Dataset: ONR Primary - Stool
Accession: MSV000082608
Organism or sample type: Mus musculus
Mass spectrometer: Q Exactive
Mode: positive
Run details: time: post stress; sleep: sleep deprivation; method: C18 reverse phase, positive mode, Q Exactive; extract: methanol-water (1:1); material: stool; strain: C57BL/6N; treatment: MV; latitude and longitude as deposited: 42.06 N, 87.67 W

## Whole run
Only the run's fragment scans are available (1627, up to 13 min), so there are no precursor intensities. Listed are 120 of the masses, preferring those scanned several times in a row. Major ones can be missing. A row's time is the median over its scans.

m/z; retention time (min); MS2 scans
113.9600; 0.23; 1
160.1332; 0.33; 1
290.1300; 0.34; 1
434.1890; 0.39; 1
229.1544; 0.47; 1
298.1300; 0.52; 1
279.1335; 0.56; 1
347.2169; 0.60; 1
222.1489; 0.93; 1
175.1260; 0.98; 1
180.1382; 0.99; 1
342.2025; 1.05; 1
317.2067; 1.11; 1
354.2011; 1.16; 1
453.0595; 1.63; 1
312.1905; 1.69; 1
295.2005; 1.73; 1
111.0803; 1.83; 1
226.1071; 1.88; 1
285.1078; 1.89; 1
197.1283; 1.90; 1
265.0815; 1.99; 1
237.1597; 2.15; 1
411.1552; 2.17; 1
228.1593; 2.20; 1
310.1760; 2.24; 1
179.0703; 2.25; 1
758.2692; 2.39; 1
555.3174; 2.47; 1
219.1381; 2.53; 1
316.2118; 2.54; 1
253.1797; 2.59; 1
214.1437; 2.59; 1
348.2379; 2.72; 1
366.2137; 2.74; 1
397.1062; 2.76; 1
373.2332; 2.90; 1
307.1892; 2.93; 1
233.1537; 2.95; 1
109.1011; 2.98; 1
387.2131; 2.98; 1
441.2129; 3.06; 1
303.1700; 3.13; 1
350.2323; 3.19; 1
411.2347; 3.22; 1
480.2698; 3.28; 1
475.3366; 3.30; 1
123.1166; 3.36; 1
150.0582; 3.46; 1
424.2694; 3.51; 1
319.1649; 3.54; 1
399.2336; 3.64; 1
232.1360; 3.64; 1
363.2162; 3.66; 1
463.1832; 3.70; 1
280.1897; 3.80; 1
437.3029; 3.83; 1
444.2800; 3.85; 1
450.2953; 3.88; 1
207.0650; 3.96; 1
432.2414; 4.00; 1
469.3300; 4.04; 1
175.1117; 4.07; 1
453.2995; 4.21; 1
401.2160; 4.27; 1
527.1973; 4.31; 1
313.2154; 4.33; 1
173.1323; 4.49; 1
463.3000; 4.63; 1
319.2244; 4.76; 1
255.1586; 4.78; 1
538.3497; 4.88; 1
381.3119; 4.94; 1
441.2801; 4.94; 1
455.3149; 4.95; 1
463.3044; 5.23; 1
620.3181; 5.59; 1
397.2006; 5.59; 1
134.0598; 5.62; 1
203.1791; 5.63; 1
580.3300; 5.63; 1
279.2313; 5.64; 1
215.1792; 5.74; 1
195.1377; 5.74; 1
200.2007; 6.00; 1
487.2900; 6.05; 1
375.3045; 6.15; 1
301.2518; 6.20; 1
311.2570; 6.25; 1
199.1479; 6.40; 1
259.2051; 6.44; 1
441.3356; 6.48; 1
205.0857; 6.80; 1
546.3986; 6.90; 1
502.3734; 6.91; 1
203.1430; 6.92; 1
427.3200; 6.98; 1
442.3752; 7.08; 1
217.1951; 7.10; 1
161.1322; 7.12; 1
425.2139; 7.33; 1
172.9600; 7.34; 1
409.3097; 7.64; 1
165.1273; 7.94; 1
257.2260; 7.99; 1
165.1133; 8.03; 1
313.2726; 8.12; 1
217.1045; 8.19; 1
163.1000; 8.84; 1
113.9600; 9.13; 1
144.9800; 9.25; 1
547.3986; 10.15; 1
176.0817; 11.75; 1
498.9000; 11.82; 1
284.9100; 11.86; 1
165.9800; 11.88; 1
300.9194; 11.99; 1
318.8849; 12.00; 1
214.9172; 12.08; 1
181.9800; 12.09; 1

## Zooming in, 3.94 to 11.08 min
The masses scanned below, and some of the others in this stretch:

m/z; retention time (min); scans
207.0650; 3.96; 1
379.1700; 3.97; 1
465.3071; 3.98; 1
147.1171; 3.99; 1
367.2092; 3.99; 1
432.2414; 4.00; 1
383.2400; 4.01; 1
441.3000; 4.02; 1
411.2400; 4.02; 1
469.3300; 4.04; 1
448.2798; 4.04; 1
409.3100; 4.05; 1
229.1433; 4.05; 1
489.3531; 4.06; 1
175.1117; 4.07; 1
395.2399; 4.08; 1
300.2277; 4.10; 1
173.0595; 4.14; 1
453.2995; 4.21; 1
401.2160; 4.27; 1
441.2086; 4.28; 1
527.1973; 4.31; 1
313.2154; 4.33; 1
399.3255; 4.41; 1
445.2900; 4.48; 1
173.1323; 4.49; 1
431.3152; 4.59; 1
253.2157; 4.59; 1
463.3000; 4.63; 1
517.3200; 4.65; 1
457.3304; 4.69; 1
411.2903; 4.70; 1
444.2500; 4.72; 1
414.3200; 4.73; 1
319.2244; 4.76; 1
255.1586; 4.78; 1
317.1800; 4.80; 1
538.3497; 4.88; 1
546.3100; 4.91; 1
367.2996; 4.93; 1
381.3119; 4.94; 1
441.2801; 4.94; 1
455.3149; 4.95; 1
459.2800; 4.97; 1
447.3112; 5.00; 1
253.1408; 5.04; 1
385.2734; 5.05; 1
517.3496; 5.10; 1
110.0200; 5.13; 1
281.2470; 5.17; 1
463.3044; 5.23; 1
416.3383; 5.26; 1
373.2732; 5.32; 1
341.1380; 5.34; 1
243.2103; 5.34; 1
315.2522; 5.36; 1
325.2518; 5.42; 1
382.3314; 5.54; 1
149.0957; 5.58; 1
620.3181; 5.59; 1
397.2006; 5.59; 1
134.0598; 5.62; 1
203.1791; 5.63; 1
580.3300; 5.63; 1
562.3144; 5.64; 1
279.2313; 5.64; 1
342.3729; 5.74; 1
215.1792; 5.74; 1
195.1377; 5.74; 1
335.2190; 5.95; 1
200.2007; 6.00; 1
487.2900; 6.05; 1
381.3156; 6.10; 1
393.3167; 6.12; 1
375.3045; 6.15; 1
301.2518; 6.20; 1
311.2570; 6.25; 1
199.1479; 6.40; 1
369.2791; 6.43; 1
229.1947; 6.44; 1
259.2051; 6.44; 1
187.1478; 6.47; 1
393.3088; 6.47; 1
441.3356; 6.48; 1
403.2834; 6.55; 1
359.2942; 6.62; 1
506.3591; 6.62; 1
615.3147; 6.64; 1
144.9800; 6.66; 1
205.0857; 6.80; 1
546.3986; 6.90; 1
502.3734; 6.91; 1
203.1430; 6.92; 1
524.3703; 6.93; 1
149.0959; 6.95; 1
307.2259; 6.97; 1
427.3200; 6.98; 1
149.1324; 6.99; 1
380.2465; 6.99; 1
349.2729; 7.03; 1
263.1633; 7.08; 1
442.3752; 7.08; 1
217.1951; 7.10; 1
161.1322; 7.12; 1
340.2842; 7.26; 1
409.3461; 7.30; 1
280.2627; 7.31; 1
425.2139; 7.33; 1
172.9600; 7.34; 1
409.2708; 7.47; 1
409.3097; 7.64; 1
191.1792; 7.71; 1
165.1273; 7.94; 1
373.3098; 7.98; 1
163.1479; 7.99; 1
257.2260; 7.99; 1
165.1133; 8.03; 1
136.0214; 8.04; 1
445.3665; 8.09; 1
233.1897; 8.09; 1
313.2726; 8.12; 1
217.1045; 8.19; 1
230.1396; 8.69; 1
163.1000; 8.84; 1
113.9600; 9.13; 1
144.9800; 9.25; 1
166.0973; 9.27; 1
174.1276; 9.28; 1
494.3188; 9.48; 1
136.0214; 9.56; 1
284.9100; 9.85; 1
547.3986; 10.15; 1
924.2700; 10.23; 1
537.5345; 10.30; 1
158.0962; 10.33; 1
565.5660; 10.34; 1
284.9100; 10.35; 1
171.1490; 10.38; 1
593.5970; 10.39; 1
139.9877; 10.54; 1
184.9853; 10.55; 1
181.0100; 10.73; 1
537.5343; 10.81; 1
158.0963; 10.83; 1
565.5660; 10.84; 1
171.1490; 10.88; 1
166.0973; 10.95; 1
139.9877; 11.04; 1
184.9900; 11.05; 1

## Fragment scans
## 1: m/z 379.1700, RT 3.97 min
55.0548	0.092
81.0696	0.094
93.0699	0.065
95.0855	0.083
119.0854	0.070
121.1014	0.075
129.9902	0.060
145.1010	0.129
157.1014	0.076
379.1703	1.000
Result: Ion formula probably C19H27N2O4S+. This scan alone may not settle the call.
Peak formulas, by exact mass:
- 55.0548 = C4H7+
- 81.0696 = C6H9+
- 93.0699 = C7H9+
- 95.0855 = C7H11+
- 119.0854 = C9H11+
- 121.1014 = C9H13+
- 145.1010 = C11H13+
- 157.1014 = C12H13+
- 379.1703 = C19H27N2O4S+ precursor

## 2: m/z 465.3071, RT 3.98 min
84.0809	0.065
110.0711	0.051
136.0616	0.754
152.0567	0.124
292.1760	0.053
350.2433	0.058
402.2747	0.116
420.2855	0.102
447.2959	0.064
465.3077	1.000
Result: Precursor loses CH3NO to 420.2855. Low-mass fragments fit 136.0616 C5H6N5+, 110.0711 C5H8N3+, 84.0809 C5H10N+. Commonly read as 136.0616 (protonated adenine), though other structures fit.

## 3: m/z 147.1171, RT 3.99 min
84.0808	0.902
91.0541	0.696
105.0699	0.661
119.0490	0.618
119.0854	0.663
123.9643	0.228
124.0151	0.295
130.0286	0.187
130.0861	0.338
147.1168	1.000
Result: Precursor loses C2H4 to 119.0854, C3H6 to 105.0699, C4H8 to 91.0541. Low-mass fragments fit 119.0854 C9H11+, 105.0699 C8H9+, 91.0541 C7H7+. Commonly read as 91.0541 (benzyl or tropylium), though other structures fit.

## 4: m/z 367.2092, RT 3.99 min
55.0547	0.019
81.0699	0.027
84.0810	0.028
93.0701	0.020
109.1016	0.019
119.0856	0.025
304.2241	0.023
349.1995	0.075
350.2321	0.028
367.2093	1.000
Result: Precursor loses H2O to 349.1995. Low-mass fragments fit 119.0856 C9H11+, 109.1016 C8H13+, 93.0701 C7H9+, 84.0810 C5H10N+, 81.0699 C6H9+, 55.0547 C4H7+. Commonly read as 84.0810 (lysine or pipecolate immonium), though other structures fit.

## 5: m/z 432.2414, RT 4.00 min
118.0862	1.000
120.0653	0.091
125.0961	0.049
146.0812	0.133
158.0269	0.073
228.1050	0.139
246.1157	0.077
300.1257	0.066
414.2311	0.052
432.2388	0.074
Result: Candidate ion formulas, none certain: C21H38NO6S+, score 0.88. Top candidate: [M+H]+ of C21H37NO6S. If C21H38NO6S+: fragment formulas: 414.2311 C21H36NO5S+, 300.1257 C14H22NO4S+, 246.1157 C11H20NO3S+, 228.1050 C11H18NO2S+, 158.0269 C6H8NO2S+, 146.0812 C6H12NO3+, 125.0961 C8H13O+, 120.0653 C4H10NO3+, 118.0862 C5H12NO2+.

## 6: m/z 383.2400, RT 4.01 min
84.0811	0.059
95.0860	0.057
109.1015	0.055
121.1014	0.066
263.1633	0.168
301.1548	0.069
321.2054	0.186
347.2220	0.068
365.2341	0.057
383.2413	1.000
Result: Low-mass fragments fit 121.1014 C9H13+, 109.1015 C8H13+, 95.0860 C7H11+, 84.0811 C5H10N+. Commonly read as 84.0811 (lysine or pipecolate immonium), though other structures fit.

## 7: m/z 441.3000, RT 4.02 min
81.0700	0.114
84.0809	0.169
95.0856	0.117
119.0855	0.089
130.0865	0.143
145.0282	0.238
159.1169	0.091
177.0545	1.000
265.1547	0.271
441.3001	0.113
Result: Low-mass fragments fit 159.1169 C12H15+, 130.0865 C6H12NO2+, 119.0855 C9H11+, 95.0856 C7H11+, 84.0809 C5H10N+, 81.0700 C6H9+. Commonly read as 84.0809 (lysine or pipecolate immonium), though other structures fit.

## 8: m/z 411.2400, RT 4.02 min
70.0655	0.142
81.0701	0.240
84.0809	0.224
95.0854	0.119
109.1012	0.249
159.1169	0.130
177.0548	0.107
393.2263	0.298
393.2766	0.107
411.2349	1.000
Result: Low-mass fragments fit 159.1169 C12H15+, 109.1012 C8H13+, 95.0854 C7H11+, 84.0809 C5H10N+, 81.0701 C6H9+, 70.0655 C4H8N+. Commonly read as 84.0809 (lysine or pipecolate immonium), 70.0655 (proline immonium), though other structures fit.

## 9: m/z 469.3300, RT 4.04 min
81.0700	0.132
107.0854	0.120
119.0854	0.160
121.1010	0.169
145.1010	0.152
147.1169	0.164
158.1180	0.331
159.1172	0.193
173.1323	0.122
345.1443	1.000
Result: Low-mass fragments fit 173.1323 C13H17+, 159.1172 C12H15+, 158.1180 C8H16NO2+, 147.1169 C11H15+, 145.1010 C11H13+, 121.1010 C9H13+, 119.0854 C9H11+, 107.0854 C8H11+, 81.0700 C6H9+.

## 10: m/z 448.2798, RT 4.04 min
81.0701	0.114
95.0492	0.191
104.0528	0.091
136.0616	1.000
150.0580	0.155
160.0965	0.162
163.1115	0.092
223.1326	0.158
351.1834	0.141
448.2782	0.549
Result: Low-mass fragments fit 163.1115 C11H15O+, 160.0965 C7H14NO3+, 136.0616 C5H6N5+, 95.0492 C6H7O+, 81.0701 C6H9+. Commonly read as 136.0616 (protonated adenine), though other structures fit.

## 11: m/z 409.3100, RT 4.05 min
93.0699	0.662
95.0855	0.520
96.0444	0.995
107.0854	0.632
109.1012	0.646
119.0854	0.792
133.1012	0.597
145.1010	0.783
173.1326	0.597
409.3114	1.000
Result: Low-mass fragments fit 173.1326 C13H17+, 145.1010 C11H13+, 133.1012 C10H13+, 119.0854 C9H11+, 109.1012 C8H13+, 107.0854 C8H11+, 96.0444 C5H6NO+, 95.0855 C7H11+, 93.0699 C7H9+.

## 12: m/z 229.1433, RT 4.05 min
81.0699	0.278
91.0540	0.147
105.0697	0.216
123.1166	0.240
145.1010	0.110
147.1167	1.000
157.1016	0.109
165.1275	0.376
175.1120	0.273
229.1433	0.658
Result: Likely the lipid FA 12:2;O2 (C12H20O4, [M+H]+).
Peak formulas, by exact mass:
- 81.0699 = C6H9+ (loss of C6H12O4)
- 91.0540 = C7H7+
- 105.0697 = C8H9+
- 123.1166 = C9H15+ (loss of C3H6O4)
- 145.1010 = C11H13+
- 147.1167 = C11H15+
- 157.1016 = C12H13+
- 165.1275 = C11H17O+ (loss of CH2O2 + H2O)
- 175.1120 = C12H15O+ (loss of 3 H2O)
- 229.1433 = C12H21O4+ precursor

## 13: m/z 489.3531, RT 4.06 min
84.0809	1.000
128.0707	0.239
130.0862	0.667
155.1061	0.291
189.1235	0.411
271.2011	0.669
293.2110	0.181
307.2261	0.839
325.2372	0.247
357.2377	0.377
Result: Low-mass fragments fit 130.0862 C6H12NO2+, 128.0707 C6H10NO2+, 84.0809 C5H10N+. Commonly read as 84.0809 (lysine or pipecolate immonium), though other structures fit. Candidate ion formulas, none certain: C25H49N2O7+, score 0.22.

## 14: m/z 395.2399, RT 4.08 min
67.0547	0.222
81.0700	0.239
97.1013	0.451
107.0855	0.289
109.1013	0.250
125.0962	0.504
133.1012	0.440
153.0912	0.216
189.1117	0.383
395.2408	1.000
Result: Low-mass fragments fit 153.0912 C9H13O2+, 133.1012 C10H13+, 125.0962 C8H13O+, 109.1013 C8H13+, 107.0855 C8H11+, 97.1013 C7H13+, 81.0700 C6H9+, 67.0547 C5H7+.

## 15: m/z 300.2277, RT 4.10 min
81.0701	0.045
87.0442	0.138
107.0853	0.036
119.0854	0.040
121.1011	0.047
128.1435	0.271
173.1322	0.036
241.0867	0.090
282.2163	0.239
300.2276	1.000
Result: Level 4: C15H29N3O3 | [M+H]+.
Peak formulas, by exact mass:
- 81.0701 = C6H9+
- 87.0442 = C4H7O2+
- 107.0853 = C8H11+ (loss of C7H19N3O3)
- 119.0854 = C9H11+
- 121.1011 = C9H13+ (loss of C6H17N3O3)
- 128.1435 = C8H18N+ (loss of C7H12N2O3)
- 173.1322 = C13H17+
- 282.2163 = C15H28N3O2+ (loss of H2O)
- 300.2276 = C15H30N3O3+ precursor

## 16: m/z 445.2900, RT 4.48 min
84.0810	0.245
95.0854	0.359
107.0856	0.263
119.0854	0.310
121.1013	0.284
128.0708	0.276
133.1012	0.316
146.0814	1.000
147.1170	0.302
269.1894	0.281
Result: Ion formula probably C22H41N2O7+. This ion alone may not settle the call.
Peak formulas, by exact mass:
- 84.0810 = C5H10N+
- 95.0854 = C7H11+
- 107.0856 = C8H11+
- 119.0854 = C9H11+
- 121.1013 = C9H13+
- 128.0708 = C6H10NO2+
- 133.1012 = C10H13+
- 146.0814 = C6H12NO3+
- 147.1170 = C11H15+
- 269.1894 = C19H25O+

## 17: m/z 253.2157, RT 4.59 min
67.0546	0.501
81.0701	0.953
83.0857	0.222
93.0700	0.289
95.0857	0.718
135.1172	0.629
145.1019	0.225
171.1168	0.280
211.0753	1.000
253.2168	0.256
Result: Low-mass fragments fit 135.1172 C10H15+, 95.0857 C7H11+, 93.0700 C7H9+, 83.0857 C6H11+, 81.0701 C6H9+, 67.0546 C5H7+.

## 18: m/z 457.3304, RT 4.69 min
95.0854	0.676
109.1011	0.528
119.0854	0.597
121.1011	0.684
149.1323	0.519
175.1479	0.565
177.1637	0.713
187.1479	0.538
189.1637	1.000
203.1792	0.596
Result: The ion is C29H45O4+.
Peak formulas, by exact mass:
- 95.0854 = C7H11+
- 109.1011 = C8H13+
- 119.0854 = C9H11+
- 121.1011 = C9H13+
- 149.1323 = C11H17+
- 175.1479 = C13H19+
- 177.1637 = C13H21+
- 187.1479 = C14H19+
- 189.1637 = C14H21+
- 203.1792 = C15H23+

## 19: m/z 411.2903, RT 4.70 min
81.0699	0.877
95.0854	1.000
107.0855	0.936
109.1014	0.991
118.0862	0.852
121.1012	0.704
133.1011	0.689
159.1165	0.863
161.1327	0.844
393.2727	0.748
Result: The ion is C27H39O3+.
Peak formulas, by exact mass:
- 81.0699 = C6H9+
- 95.0854 = C7H11+
- 107.0855 = C8H11+
- 109.1014 = C8H13+
- 121.1012 = C9H13+
- 133.1011 = C10H13+
- 159.1165 = C12H15+
- 161.1327 = C12H17+
Structure candidates, most likely first:
- CC(=O)OC1CC2C3(C)CCCC(C)(C)C3CCC2(C)C2CC=C(C=O)C(C=O)C12C as [M+H-H2O]+ 7%
- CC(C=CC(O)C(C)(C)C(=O)O)C1CCC2C(=CC=C3CC(O)CC(O)C3)CCCC21C as [M+H-2H2O]+ 4%
- CC(=O)OC1CCC2(C)C3CCC4(C)C(CC5CCCCC54C(C)=O)C3CC3OC32C1 as [M+H-H2O]+ 3%
- other 86%

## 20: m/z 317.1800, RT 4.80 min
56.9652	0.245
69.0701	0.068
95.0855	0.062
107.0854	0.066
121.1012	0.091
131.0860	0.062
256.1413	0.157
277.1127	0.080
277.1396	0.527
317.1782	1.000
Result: Low-mass fragments fit 131.0860 C10H11+, 121.1012 C9H13+, 107.0854 C8H11+, 95.0855 C7H11+, 69.0701 C5H9+.

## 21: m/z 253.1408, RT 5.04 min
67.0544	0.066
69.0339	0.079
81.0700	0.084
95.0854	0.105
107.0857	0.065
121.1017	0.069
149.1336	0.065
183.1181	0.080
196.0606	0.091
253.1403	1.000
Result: The ion is C12H22NaO4+. This ion alone may not settle the call.
Peak formulas, by exact mass:
- 67.0544 = C5H7+ (loss of C7H15NaO4)
- 69.0339 = C4H5O+ (loss of C8H17NaO3)
- 81.0700 = C6H9+ (loss of C6H13NaO4)
- 95.0854 = C7H11+ (loss of C5H11NaO4)
- 107.0857 = C8H11+
- 121.1017 = C9H13+
- 253.1403 = C12H22NaO4+ precursor

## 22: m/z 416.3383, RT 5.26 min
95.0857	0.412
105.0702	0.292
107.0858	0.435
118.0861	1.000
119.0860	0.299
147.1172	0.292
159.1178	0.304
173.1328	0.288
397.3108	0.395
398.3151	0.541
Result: Ion formula probably C23H46NO5+. This scan alone may not settle the call.
Peak formulas, by exact mass:
- 95.0857 = C7H11+
- 105.0702 = C8H9+
- 107.0858 = C8H11+
- 118.0861 = C5H12NO2+
- 119.0860 = C9H11+
- 147.1172 = C11H15+
- 173.1328 = C13H17+

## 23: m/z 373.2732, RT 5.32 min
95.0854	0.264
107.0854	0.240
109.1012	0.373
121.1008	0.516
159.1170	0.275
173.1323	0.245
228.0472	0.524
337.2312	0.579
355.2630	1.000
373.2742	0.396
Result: The ion is C24H37O3+.
Peak formulas, by exact mass:
- 95.0854 = C7H11+
- 107.0854 = C8H11+
- 109.1012 = C8H13+
- 121.1008 = C9H13+
- 159.1170 = C12H15+
- 173.1323 = C13H17+
- 355.2630 = C24H35O2+ (loss of H2O)
- 373.2742 = C24H37O3+ precursor

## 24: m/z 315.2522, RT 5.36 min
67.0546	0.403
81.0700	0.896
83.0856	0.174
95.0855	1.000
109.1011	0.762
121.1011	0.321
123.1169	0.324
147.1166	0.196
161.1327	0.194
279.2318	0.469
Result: C18H35O4+; most likely C18H34O4 as [M+H]+. No structure assigned. Likely class: Fatty Acyls.
Peak formulas, by exact mass:
- 67.0546 = C5H7+
- 81.0700 = C6H9+
- 83.0856 = C6H11+
- 95.0855 = C7H11+
- 109.1011 = C8H13+
- 121.1011 = C9H13+
- 123.1169 = C9H15+ (loss of C9H20O4)
- 147.1166 = C11H15+
- 161.1327 = C12H17+
- 279.2318 = C18H31O2+ (loss of 2 H2O)

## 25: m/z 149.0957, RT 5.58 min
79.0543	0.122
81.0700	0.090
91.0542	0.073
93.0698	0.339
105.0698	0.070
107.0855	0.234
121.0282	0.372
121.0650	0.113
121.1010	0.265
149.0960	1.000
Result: The ion is C10H13O+.
Peak formulas, by exact mass:
- 79.0543 = C6H7+ (loss of C4H6O)
- 81.0700 = C6H9+ (loss of C4H4O)
- 91.0542 = C7H7+ (loss of C3H6O)
- 93.0698 = C7H9+ (loss of C3H4O)
- 105.0698 = C8H9+ (loss of C2H4O)
- 107.0855 = C8H11+ (loss of C2H2O)
- 121.0650 = C8H9O+ (loss of C2H4)
- 121.1010 = C9H13+ (loss of CO)
- 149.0960 = C10H13O+ precursor
Structure candidates for C10H12O [M+H]+, most likely first:
- Mesitaldehyde, Cc1cc(C)c(C=O)c(C)c1 10%
- Cuminaldehyde, CC(C)c1ccc(C=O)cc1 3%
- 2,4,5-trimethylbenzaldehyde, Cc1cc(C)c(C=O)cc1C 3%
- other 84%

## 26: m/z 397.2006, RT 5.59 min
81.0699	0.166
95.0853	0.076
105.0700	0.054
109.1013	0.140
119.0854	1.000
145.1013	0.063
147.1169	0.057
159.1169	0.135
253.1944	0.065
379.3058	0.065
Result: The ion is C24H29O5+.
Peak formulas, by exact mass:
- 81.0699 = C6H9+
- 95.0853 = C7H11+
- 105.0700 = C8H9+
- 109.1013 = C8H13+
- 119.0854 = C9H11+
- 145.1013 = C11H13+
- 147.1169 = C11H15+
- 159.1169 = C12H15+
- 253.1944 = C19H25+ (loss of C5H4O5)

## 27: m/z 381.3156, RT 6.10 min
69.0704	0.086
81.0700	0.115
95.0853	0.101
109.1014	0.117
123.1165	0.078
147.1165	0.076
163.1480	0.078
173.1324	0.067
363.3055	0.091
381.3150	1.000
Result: The ion is C27H41O+. This scan alone may not settle the call.
Peak formulas, by exact mass:
- 69.0704 = C5H9+
- 81.0700 = C6H9+
- 95.0853 = C7H11+
- 109.1014 = C8H13+
- 123.1165 = C9H15+
- 147.1165 = C11H15+
- 163.1480 = C12H19+
- 173.1324 = C13H17+
- 363.3055 = C27H39+ (loss of H2O)
- 381.3150 = C27H41O+ precursor

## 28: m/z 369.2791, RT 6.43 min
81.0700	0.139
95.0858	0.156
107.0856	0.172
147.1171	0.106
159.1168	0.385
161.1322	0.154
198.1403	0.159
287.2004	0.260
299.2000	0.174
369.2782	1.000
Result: Ion formula probably C25H37O2+.
Peak formulas, by exact mass:
- 81.0700 = C6H9+
- 95.0858 = C7H11+
- 107.0856 = C8H11+
- 147.1171 = C11H15+
- 159.1168 = C12H15+
- 161.1322 = C12H17+
- 198.1403 = C15H18+•
- 287.2004 = C19H27O2+ (loss of C6H10)
- 299.2000 = C20H27O2+ (loss of C5H10)
- 369.2782 = C25H37O2+ precursor

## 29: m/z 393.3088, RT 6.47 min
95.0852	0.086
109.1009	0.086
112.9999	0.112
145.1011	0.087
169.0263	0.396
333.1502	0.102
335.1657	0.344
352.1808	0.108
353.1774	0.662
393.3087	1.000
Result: Low-mass fragments fit 145.1011 C11H13+, 109.1009 C8H13+, 95.0852 C7H11+.

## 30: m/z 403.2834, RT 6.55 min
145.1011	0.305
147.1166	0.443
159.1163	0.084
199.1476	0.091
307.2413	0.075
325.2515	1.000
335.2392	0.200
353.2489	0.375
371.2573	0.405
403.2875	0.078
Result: C25H39O4+; most likely C25H38O4 as [M+H]+. No structure assigned. Likely class: Steroids and steroid derivatives.
Peak formulas, by exact mass:
- 145.1011 = C11H13+
- 147.1166 = C11H15+
- 159.1163 = C12H15+
- 199.1476 = C15H19+
- 307.2413 = C23H31+
- 325.2515 = C23H33O+ (loss of C2H6O3)
- 371.2573 = C24H35O3+ (loss of CH4O)
- 403.2875 = C25H39O4+ precursor
Structure candidates for C25H38O4 [M+H]+, most likely first:
- COC(=O)CCC(C)C1CCC2C3CCC4CC(=O)CCC4(C)C3CC(=O)C12C 43%
- 5beta-Cholanic acid 3,7-dione methyl ester, COC(=O)CCC(C)C1CCC2C3C(=O)CC4CC(=O)CCC4(C)C3CCC12C 6%
- other 51%

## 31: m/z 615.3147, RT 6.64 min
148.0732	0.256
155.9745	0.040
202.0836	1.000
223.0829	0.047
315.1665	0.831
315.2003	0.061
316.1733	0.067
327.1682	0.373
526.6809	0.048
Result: C33H44N4NaO6+; most likely C33H44N4O6 as [M+Na]+. No structure assigned. Likely class: Tetrapyrroles and derivatives.
Peak formulas, by exact mass:
- 148.0732 = C7H11NNaO+
- 202.0836 = C10H13NNaO2+
- 223.0829 = C9H11N4O3+
- 315.2003 = C12H28N4NaO4+
- 316.1733 = C13H27NNaO6+
- 327.1682 = C17H24N2NaO3+
Structure candidates for C33H44N4O6 [M+Na]+, most likely first:
- C=CC1=C(C)C(Cc2[nH]c(CC3=C(CCC(=O)O)C(C)C(=CC4NC(=O)C(C)C4CC)N3)c(CCC(=O)O)c2C)NC1=O 14%
- other 86%

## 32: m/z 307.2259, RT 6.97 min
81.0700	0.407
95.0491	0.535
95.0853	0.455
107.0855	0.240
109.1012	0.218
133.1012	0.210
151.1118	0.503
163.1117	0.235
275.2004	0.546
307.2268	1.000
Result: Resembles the [M+H-H2O]+ spectrum of FA 18:3;O2 (m/z 293.2111); the precursor differs by +CH2. That gives C19H31O3+. Likely change: one more CH2 (methylated form or homolog). The link is tentative.
Peak formulas, by exact mass:
- 81.0700 = C6H9+
- 95.0491 = C6H7O+
- 95.0853 = C7H11+
- 107.0855 = C8H11+
- 109.1012 = C8H13+ (loss of C11H18O3)
- 133.1012 = C10H13+ (loss of C9H18O3)
- 151.1118 = C10H15O+ (loss of C9H16O2)
- 163.1117 = C11H15O+ (loss of C8H16O2)
- 275.2004 = C18H27O2+ (loss of CH4O)
- 307.2268 = C19H31O3+ precursor

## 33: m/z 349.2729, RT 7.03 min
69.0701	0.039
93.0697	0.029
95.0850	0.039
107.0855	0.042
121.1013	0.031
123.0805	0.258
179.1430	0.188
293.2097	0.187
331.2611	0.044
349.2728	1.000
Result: The ion is C22H37O3+.
Peak formulas, by exact mass:
- 69.0701 = C5H9+
- 93.0697 = C7H9+
- 95.0850 = C7H11+
- 107.0855 = C8H11+
- 121.1013 = C9H13+
- 123.0805 = C8H11O+
- 179.1430 = C12H19O+ (loss of C10H18O2)
- 293.2097 = C18H29O3+ (loss of C4H8)
- 349.2728 = C22H37O3+ precursor

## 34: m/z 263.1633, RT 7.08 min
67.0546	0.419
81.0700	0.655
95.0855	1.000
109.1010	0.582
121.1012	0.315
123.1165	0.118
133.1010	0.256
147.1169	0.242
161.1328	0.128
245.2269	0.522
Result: Ion formula probably C16H23O3+. This scan alone may not settle the call.
Peak formulas, by exact mass:
- 67.0546 = C5H7+ (loss of C11H16O3)
- 81.0700 = C6H9+ (loss of C10H14O3)
- 95.0855 = C7H11+ (loss of C9H12O3)
- 109.1010 = C8H13+ (loss of C8H10O3)
- 121.1012 = C9H13+ (loss of C7H10O3)
- 123.1165 = C9H15+ (loss of C7H8O3)
- 133.1010 = C10H13+ (loss of C6H10O3)
- 147.1169 = C11H15+ (loss of C5H8O3)
- 161.1328 = C12H17+ (loss of C4H6O3)

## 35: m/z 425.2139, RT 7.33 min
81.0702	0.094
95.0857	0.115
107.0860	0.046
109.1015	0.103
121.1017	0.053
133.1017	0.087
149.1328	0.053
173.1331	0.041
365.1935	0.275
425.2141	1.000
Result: C20H34NaO8+; most likely C20H34O8 as [M+Na]+. No structure assigned.
Peak formulas, by exact mass:
- 81.0702 = C6H9+
- 95.0857 = C7H11+
- 107.0860 = C8H11+
- 109.1015 = C8H13+
- 121.1017 = C9H13+
- 133.1017 = C10H13+
- 149.1328 = C11H17+
- 173.1331 = C13H17+
- 365.1935 = C18H30NaO6+ (loss of C2H4O2)
- 425.2141 = C20H34NaO8+ precursor

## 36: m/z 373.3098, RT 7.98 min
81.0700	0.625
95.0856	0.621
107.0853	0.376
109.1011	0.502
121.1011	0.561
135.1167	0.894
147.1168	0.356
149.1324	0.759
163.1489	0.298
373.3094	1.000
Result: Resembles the [M+H-H2O]+ spectrum of Lithocholic acid (CC(CCC(=O)O)C1CCC2C3CCC4CC(O)CCC4(C)C3CCC12C, m/z 359.2945); the precursor differs by +CH2. That gives C25H41O2+. Most simply one more CH2 (methylated form or homolog), position undetermined.
Peak formulas, by exact mass:
- 81.0700 = C6H9+
- 95.0856 = C7H11+
- 107.0853 = C8H11+
- 109.1011 = C8H13+
- 121.1011 = C9H13+
- 135.1167 = C10H15+
- 147.1168 = C11H15+
- 149.1324 = C11H17+
- 163.1489 = C12H19+
- 373.3094 = C25H41O2+ precursor

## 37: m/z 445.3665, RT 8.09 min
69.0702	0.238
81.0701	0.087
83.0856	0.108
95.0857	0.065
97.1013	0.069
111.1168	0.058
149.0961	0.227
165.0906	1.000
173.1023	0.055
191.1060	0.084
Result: The ion is C29H49O3+. Likely class: Prenol lipids.
Peak formulas, by exact mass:
- 69.0702 = C5H9+
- 81.0701 = C6H9+
- 83.0856 = C6H11+
- 95.0857 = C7H11+
- 97.1013 = C7H13+
- 111.1168 = C8H15+
- 149.0961 = C10H13O+
- 165.0906 = C10H13O2+
- 191.1060 = C12H15O2+

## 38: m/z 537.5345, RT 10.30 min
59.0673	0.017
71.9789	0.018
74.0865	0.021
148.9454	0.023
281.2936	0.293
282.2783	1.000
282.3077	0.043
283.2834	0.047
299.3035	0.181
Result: [M+H]+ of C34H68N2O2; a weak lead is N-[2-(hexadecanoylamino)ethyl]hexadecanamide, CCCCCCCCCCCCCCCC(=O)NCCNC(=O)CCCCCCCCCCCCCCC or something close to it. Likely class: Fatty Acyls.
Peak formulas, by exact mass:
- 282.2783 = C18H36NO+

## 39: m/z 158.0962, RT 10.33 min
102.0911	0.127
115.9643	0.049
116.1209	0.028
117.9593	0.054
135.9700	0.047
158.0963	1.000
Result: Likely inorganic or metal-containing ion. This scan alone may not settle the call.

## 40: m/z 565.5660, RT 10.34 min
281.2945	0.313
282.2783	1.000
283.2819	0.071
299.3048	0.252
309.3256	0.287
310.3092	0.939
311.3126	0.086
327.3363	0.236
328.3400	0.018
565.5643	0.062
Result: [M+H]+ of C36H72N2O2; probably N-[2-(hexadecanoylamino)ethyl]octadecanamide, CCCCCCCCCCCCCCCCCC(=O)NCCNC(=O)CCCCCCCCCCCCCCC or a near isomer. Likely class: Fatty Acyls.
Peak formulas, by exact mass:
- 281.2945 = C18H37N2+
- 282.2783 = C18H36NO+
- 299.3048 = C18H39N2O+
- 309.3256 = C20H41N2+
- 310.3092 = C20H40NO+
- 327.3363 = C20H43N2O+
- 565.5643 = C36H73N2O2+ precursor

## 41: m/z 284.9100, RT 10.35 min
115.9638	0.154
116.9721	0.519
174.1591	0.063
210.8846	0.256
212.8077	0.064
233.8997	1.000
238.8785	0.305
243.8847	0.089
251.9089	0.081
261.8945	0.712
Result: Likely inorganic or metal-containing ion.

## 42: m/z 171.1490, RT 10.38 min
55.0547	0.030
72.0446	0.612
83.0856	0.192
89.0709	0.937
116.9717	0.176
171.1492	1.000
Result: C9H19N2O+; most likely C9H18N2O as [M+H]+. No structure assigned.
Peak formulas, by exact mass:
- 72.0446 = C3H6NO+ (loss of C6H13N)
- 83.0856 = C6H11+ (loss of C3H8N2O)
- 89.0709 = C3H9N2O+ (loss of C6H10)
- 171.1492 = C9H19N2O+ precursor
Structure candidates for C9H18N2O [M+H]+, most likely first:
- 3-Cyclohexyl-1,1-dimethylurea, CN(C)C(=O)NC1CCCCC1 23%
- other 77%

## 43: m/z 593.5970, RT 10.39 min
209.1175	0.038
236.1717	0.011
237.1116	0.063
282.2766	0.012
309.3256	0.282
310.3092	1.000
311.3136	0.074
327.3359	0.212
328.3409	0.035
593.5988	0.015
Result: [M+H]+ of C38H76N2O2; probably CCCCCCCCCCCCCCCCCC(=O)NCCNC(=O)CCCCCCCCCCCCCCCCC or a near isomer. Likely class: Fatty Acyls.
Peak formulas, by exact mass:
- 309.3256 = C20H41N2+
- 310.3092 = C20H40NO+
- 327.3359 = C20H43N2O+
- 593.5988 = C38H77N2O2+ precursor

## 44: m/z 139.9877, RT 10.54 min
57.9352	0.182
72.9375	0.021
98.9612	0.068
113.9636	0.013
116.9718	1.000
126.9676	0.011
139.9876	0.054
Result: Likely inorganic or metal-containing ion.

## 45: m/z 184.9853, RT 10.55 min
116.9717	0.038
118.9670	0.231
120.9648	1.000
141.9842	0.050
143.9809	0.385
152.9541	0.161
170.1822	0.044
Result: Likely inorganic or metal-containing ion.

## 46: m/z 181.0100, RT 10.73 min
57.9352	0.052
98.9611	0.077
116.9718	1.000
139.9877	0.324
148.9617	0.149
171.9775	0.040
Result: Likely inorganic or metal-containing ion.

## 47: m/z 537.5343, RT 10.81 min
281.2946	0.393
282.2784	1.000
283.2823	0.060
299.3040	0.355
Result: [M+H]+ of C34H68N2O2; a weak lead is N-[2-(hexadecanoylamino)ethyl]hexadecanamide, CCCCCCCCCCCCCCCC(=O)NCCNC(=O)CCCCCCCCCCCCCCC or something close to it. Likely class: Fatty Acyls.
Peak formulas, by exact mass:
- 281.2946 = C18H37N2+
- 282.2784 = C18H36NO+

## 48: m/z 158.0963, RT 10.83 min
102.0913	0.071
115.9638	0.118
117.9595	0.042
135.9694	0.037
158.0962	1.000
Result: Likely inorganic or metal-containing ion. This scan alone may not settle the call.

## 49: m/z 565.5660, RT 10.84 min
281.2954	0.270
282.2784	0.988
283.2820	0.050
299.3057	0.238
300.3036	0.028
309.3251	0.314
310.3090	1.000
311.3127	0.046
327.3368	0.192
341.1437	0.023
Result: [M+H]+ of C36H72N2O2; probably N-[2-(hexadecanoylamino)ethyl]octadecanamide, CCCCCCCCCCCCCCCCCC(=O)NCCNC(=O)CCCCCCCCCCCCCCC or a near isomer. Likely class: Fatty Acyls.
Peak formulas, by exact mass:
- 281.2954 = C18H37N2+
- 282.2784 = C18H36NO+
- 299.3057 = C18H39N2O+
- 309.3251 = C20H41N2+
- 310.3090 = C20H40NO+
- 327.3368 = C20H43N2O+

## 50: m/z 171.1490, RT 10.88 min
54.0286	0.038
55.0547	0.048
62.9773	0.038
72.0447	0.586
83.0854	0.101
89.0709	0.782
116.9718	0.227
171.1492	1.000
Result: C9H19N2O+; most likely C9H18N2O as [M+H]+. No structure assigned.
Peak formulas, by exact mass:
- 55.0547 = C4H7+ (loss of C5H12N2O)
- 72.0447 = C3H6NO+ (loss of C6H13N)
- 83.0854 = C6H11+ (loss of C3H8N2O)
- 89.0709 = C3H9N2O+ (loss of C6H10)
- 171.1492 = C9H19N2O+ precursor
Structure candidates for C9H18N2O [M+H]+, most likely first:
- 3-Cyclohexyl-1,1-dimethylurea, CN(C)C(=O)NC1CCCCC1 23%
- other 77%

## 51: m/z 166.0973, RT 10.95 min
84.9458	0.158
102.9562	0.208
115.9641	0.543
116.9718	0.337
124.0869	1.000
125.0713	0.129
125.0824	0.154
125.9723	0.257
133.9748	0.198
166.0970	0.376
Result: C8H12N3O+; most likely C8H11N3O as [M+H]+. No structure assigned. Much of the strong signal is not assigned to this ion.

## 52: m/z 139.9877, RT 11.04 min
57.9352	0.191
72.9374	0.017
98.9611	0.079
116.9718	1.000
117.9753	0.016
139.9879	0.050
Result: Likely inorganic or metal-containing ion.

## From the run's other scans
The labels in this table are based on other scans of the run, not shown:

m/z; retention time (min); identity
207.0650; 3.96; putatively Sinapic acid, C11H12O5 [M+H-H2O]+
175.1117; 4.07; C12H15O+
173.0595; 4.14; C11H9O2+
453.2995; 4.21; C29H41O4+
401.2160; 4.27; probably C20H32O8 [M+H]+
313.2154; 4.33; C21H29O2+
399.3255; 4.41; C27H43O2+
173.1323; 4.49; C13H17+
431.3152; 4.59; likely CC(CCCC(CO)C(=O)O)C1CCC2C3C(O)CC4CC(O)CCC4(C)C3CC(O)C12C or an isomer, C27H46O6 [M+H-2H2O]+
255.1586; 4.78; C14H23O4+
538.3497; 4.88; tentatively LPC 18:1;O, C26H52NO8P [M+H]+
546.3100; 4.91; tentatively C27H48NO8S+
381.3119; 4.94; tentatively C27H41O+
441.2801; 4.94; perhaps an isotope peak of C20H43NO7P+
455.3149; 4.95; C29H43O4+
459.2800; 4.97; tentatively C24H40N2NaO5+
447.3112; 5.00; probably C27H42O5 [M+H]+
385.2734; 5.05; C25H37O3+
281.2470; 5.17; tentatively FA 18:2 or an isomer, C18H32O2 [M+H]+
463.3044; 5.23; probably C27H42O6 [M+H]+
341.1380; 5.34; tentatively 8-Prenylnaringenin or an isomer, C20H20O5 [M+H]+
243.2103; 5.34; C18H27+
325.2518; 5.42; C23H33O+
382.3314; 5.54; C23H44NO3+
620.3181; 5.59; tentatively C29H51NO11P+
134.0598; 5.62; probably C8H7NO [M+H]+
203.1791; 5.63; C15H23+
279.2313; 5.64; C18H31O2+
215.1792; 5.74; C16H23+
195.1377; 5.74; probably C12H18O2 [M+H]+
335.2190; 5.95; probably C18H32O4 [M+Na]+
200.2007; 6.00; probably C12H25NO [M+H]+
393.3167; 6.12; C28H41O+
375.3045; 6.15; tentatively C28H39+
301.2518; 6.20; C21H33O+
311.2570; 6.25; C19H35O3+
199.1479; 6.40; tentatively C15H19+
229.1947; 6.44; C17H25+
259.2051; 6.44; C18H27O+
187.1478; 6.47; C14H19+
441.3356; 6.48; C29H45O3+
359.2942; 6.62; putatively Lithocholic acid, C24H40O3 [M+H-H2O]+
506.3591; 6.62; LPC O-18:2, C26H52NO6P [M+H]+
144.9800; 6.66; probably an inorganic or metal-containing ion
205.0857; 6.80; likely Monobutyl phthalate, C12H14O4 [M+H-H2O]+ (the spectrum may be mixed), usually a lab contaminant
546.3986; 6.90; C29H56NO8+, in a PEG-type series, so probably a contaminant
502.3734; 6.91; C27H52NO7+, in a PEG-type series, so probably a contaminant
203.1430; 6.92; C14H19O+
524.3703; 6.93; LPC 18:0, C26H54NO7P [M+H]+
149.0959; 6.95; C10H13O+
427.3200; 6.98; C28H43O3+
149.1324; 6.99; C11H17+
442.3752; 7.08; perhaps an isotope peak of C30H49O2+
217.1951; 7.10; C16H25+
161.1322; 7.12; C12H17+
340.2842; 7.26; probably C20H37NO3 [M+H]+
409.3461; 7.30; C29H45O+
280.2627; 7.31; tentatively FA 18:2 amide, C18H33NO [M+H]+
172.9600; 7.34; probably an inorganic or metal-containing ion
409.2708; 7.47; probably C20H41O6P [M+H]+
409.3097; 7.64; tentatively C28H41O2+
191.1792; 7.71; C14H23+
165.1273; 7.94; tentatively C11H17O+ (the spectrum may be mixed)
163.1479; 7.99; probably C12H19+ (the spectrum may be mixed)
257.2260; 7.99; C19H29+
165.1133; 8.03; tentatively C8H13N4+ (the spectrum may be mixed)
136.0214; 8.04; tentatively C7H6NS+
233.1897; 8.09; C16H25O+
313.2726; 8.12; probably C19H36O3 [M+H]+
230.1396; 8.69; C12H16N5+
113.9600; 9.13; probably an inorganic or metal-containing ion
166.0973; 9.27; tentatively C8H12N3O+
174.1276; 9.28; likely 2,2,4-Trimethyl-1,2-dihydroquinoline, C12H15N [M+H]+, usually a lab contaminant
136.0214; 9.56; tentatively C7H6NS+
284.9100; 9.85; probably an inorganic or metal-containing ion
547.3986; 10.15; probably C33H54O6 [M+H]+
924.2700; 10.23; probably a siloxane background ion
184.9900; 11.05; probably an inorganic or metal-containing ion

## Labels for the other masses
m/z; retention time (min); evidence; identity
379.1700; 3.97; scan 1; tentatively C19H27N2O4S+
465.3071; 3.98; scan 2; unlabelled
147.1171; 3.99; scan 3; unlabelled
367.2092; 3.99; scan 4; unlabelled
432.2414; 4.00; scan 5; unlabelled
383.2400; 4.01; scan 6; unlabelled
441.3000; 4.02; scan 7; unlabelled
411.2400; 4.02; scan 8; unlabelled
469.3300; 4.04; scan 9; unlabelled
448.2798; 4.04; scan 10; unlabelled
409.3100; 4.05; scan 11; unlabelled
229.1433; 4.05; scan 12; likely FA 12:2;O2, C12H20O4 [M+H]+
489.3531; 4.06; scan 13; unlabelled
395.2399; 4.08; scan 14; unlabelled
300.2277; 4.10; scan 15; probably C15H29N3O3 [M+H]+
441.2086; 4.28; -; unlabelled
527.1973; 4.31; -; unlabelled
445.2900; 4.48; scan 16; tentatively C22H41N2O7+
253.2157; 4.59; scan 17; unlabelled
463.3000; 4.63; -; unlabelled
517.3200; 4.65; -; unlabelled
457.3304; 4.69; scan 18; C29H45O4+
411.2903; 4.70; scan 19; C27H39O3+
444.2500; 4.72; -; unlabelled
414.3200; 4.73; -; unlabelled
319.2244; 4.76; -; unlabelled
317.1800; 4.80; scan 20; unlabelled
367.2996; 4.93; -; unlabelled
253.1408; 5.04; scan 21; probably C12H22NaO4+
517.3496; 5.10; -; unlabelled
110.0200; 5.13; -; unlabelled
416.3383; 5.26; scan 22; tentatively C23H46NO5+
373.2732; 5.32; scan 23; C24H37O3+
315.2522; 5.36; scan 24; probably C18H34O4 [M+H]+
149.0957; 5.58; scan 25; C10H13O+
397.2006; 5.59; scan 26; C24H29O5+
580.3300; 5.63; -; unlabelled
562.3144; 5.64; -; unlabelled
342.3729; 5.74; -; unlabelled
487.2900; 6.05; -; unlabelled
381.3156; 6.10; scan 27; probably C27H41O+
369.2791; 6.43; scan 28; tentatively C25H37O2+
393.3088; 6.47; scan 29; unlabelled
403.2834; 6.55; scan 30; probably C25H38O4 [M+H]+
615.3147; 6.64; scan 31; probably C33H44N4O6 [M+Na]+
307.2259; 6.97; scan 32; C19H31O3+
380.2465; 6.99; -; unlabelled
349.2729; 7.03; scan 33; C22H37O3+
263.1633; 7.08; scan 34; tentatively C16H23O3+
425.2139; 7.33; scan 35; probably C20H34O8 [M+Na]+
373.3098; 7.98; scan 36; C25H41O2+
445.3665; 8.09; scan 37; C29H49O3+
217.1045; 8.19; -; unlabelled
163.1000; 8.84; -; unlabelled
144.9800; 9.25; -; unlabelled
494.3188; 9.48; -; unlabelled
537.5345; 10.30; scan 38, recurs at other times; tentatively N-[2-(hexadecanoylamino)ethyl]hexadecanamide or an isomer, C34H68N2O2 [M+H]+, usually a lab contaminant (perhaps background, or a peak's tail)
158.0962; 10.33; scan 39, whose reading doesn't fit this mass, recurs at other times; unlabelled (perhaps background, or a peak's tail)
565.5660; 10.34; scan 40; likely N-[2-(hexadecanoylamino)ethyl]octadecanamide or an isomer, C36H72N2O2 [M+H]+, usually a lab contaminant
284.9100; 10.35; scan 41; probably an inorganic or metal-containing ion
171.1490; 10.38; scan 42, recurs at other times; probably C9H18N2O [M+H]+ (perhaps background, or a peak's tail)
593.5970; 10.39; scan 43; likely CCCCCCCCCCCCCCCCCC(=O)NCCNC(=O)CCCCCCCCCCCCCCCCC or an isomer, C38H76N2O2 [M+H]+, usually a lab contaminant
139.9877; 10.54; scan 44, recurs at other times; probably an inorganic or metal-containing ion (perhaps background, or a peak's tail)
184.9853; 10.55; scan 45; probably an inorganic or metal-containing ion
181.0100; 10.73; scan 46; probably an inorganic or metal-containing ion
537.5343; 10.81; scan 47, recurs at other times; tentatively N-[2-(hexadecanoylamino)ethyl]hexadecanamide or an isomer, C34H68N2O2 [M+H]+, usually a lab contaminant (perhaps background, or a peak's tail)
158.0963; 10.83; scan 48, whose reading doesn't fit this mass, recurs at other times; unlabelled (perhaps background, or a peak's tail)
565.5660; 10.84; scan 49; likely N-[2-(hexadecanoylamino)ethyl]octadecanamide or an isomer, C36H72N2O2 [M+H]+, usually a lab contaminant
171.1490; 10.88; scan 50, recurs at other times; probably C9H18N2O [M+H]+ (perhaps background, or a peak's tail)
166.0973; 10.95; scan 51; probably C8H11N3O [M+H]+ (the spectrum may be mixed)
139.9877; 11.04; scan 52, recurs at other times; probably an inorganic or metal-containing ion (perhaps background, or a peak's tail)